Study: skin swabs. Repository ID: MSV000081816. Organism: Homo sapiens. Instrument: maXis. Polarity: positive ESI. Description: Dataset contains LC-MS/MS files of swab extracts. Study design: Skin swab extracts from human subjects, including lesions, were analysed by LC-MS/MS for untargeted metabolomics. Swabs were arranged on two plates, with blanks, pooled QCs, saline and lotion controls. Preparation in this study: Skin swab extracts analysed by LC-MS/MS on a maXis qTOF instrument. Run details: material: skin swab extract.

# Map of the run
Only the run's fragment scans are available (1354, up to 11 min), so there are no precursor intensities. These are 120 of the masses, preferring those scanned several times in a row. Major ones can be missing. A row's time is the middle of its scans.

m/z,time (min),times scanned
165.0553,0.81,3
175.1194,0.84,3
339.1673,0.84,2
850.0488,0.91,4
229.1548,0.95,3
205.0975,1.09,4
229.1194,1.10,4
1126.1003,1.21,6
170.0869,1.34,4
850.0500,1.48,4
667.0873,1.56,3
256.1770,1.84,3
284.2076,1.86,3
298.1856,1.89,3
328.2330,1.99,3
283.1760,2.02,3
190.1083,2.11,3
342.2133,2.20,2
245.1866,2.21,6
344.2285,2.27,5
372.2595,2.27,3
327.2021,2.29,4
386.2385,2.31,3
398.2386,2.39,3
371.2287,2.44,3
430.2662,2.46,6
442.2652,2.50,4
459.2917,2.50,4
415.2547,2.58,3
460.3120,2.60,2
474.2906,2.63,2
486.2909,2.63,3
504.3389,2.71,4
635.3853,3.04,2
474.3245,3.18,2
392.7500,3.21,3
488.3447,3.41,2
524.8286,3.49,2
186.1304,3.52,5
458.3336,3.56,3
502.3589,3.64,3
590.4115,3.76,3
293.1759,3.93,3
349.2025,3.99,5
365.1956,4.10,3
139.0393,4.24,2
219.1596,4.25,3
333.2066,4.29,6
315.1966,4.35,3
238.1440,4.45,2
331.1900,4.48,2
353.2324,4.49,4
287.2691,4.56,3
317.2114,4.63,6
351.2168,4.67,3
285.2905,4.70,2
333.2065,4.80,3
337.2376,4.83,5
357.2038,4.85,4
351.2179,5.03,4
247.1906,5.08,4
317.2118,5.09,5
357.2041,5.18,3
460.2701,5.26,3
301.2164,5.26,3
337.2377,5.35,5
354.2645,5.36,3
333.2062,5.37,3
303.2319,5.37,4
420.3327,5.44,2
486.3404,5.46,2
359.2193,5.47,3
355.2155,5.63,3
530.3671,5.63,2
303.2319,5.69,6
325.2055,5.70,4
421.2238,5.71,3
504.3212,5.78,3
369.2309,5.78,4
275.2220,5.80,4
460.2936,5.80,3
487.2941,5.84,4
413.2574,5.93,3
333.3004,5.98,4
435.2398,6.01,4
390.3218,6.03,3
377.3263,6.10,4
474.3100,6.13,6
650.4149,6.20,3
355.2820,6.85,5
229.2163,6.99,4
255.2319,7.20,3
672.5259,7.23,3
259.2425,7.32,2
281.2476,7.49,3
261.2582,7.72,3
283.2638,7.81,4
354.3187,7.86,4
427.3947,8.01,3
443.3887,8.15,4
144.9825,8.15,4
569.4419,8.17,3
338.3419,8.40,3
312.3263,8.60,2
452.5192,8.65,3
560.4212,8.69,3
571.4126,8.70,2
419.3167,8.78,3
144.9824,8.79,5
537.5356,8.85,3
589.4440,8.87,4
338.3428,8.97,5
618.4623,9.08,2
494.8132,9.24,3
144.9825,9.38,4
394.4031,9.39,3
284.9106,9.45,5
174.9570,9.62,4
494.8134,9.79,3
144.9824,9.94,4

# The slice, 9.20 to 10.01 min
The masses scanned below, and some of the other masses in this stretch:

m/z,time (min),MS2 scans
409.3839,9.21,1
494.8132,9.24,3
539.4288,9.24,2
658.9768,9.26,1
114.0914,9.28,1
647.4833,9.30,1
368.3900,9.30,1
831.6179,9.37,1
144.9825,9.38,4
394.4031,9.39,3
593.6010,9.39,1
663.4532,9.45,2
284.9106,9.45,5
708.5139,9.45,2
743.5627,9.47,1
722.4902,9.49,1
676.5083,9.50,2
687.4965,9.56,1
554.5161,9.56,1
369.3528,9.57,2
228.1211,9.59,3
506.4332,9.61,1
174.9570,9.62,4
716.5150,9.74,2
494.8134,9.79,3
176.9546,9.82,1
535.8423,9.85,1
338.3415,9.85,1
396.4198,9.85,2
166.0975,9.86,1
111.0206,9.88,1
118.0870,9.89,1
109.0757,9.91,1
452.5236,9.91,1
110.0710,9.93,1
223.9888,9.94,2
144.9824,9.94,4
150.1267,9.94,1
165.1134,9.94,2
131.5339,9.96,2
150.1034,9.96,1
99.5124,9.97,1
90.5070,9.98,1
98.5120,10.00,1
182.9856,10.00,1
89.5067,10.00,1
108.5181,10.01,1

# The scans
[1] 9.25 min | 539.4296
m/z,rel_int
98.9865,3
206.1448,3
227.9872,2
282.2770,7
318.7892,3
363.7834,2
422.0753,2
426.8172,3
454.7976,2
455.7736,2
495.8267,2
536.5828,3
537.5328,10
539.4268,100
Best ion formula, uncertain: C32H59O6+. This spectrum alone may not be enough to confirm it.

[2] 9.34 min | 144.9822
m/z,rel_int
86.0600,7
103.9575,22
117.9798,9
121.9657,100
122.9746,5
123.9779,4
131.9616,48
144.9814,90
Likely iron adduct ion: FeC3H7NO2+. A better scan would help confirm this. Confidence 0.93.

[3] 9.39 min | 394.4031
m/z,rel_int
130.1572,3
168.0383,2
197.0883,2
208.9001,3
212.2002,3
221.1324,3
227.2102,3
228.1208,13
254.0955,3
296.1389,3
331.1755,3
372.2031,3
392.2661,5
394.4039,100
By mass alone: 168.0383 C6H6N3O3+, 130.1572 C8H20N+.

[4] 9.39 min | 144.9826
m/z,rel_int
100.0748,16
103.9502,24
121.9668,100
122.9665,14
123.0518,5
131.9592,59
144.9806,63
Likely iron adduct ion: FeC3H7NO2+. A better scan would help confirm this. Confidence 0.93.

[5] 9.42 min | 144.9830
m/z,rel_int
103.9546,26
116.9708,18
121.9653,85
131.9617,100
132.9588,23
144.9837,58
Likely iron adduct ion: FeC3H7NO2+. Confidence 0.95.

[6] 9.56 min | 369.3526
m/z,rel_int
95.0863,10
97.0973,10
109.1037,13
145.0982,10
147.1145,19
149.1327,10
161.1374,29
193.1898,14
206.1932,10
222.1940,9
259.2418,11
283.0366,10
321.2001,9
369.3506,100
Best ion formula, uncertain: C27H45+.

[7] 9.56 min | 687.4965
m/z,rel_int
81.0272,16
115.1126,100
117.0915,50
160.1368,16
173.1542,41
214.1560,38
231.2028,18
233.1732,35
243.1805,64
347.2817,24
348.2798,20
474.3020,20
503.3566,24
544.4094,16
Unknown.

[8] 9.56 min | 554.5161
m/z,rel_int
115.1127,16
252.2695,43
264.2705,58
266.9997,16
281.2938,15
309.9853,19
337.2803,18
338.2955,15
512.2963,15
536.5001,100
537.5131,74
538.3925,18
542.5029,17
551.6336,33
Likely formula C34H67NO4 ([M+H]+, ion C34H68NO4+). Confidence 0.84.
Peak assignments:
115.1127 C7H15O+
252.2695 C17H34N+
264.2705 C18H34N+
536.5001 C34H66NO3+ (loss of H2O)

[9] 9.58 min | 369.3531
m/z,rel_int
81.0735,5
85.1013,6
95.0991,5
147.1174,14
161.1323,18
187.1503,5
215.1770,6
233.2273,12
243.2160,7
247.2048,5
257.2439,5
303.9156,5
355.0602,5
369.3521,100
Best ion formula, uncertain: C27H45+. A better scan would help confirm this.

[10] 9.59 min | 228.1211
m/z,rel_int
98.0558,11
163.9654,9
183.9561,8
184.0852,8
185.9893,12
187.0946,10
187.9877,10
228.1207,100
The ion is C9H19NNaO4+. Another ion of the same compound would help confirm this.

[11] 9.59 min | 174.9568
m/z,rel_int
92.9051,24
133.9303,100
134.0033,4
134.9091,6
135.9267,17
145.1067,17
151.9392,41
Reads as inorganic or metal-containing ion. Confidence 0.80.

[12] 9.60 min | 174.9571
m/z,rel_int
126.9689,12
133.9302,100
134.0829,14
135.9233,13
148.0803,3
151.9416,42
Reads as inorganic or metal-containing ion. Confidence 0.80.

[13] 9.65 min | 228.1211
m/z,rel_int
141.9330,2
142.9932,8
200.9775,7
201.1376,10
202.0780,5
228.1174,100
Best ion formula, uncertain: C9H19NNaO4+. Another ion of the same compound would help confirm this.

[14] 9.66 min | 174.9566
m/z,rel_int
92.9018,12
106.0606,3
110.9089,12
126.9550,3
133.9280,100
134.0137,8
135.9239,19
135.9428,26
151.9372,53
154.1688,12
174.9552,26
Reads as inorganic or metal-containing ion. Confidence 0.80.

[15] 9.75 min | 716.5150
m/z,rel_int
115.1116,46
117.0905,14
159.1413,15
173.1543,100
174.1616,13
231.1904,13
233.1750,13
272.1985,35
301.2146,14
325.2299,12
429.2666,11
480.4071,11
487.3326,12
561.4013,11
Best ion formula, uncertain: C35H74NO13+. This spectrum alone may not be enough to confirm it. Confidence 0.54.
Peak assignments:
115.1116 C7H15O+
117.0905 C6H13O2+
173.1543 C10H21O2+
233.1750 C12H25O4+
272.1985 C18H26NO+
301.2146 C20H29O2+
429.2666 C19H41O10+

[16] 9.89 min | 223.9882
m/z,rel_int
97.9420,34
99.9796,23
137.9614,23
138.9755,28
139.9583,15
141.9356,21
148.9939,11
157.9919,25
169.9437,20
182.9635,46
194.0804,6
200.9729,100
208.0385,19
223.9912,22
Reads as inorganic or metal-containing ion. A better scan would help confirm this. Confidence 0.78.

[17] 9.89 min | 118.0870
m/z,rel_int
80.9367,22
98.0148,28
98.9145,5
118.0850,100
Best ion formula, uncertain: C5H12NO2+.

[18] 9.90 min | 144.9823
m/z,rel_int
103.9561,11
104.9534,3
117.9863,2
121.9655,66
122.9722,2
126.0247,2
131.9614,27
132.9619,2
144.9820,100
Reads as inorganic or metal-containing ion. Confidence 0.80.

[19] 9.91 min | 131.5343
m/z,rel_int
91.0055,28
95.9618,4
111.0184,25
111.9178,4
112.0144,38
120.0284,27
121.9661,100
Reads as inorganic or metal-containing ion. A better scan would help confirm this. Confidence 0.59.

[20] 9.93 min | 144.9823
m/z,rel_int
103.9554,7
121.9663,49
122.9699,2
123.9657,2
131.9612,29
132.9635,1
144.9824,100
Reads as inorganic or metal-containing ion. Confidence 0.80.

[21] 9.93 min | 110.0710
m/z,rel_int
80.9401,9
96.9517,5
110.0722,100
Best ion formula, uncertain: C5H8N3+. Possibly formed in the source.

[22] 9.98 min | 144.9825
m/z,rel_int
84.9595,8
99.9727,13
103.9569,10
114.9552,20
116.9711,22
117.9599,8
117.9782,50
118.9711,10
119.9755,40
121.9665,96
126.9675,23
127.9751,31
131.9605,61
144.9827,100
Reads as inorganic or metal-containing ion. Confidence 0.80.

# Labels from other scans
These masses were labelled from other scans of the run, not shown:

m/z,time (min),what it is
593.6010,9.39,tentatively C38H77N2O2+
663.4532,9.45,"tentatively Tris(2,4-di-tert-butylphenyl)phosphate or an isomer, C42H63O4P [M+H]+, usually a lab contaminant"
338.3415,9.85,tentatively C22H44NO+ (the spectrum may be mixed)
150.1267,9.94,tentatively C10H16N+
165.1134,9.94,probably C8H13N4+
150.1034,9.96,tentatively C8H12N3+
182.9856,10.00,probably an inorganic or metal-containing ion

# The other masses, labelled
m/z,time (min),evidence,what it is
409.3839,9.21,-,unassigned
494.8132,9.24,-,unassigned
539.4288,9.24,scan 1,tentatively C32H59O6+
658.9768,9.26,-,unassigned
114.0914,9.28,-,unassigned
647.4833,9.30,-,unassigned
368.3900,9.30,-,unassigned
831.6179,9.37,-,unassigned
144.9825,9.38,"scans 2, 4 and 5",probably an iron adduct ion
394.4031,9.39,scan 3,unassigned
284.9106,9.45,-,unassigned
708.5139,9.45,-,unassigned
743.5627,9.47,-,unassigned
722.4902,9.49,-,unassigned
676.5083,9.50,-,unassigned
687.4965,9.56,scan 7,unassigned
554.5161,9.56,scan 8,probably C34H67NO4 [M+H]+
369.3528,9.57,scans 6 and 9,tentatively C27H45+
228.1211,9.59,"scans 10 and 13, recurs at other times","probably C9H19NNaO4+ (perhaps background, or a peak's tail)"
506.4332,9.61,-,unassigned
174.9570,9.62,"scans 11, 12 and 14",probably an inorganic or metal-containing ion
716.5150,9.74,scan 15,tentatively C35H74NO13+
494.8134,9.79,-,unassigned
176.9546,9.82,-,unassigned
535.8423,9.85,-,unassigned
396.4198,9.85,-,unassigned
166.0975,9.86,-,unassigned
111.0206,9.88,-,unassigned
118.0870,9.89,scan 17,tentatively C5H12NO2+
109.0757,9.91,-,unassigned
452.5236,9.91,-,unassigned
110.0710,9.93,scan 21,tentatively C5H8N3+
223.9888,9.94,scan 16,probably an inorganic or metal-containing ion
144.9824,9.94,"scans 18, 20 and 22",probably an inorganic or metal-containing ion
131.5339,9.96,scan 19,probably an inorganic or metal-containing ion
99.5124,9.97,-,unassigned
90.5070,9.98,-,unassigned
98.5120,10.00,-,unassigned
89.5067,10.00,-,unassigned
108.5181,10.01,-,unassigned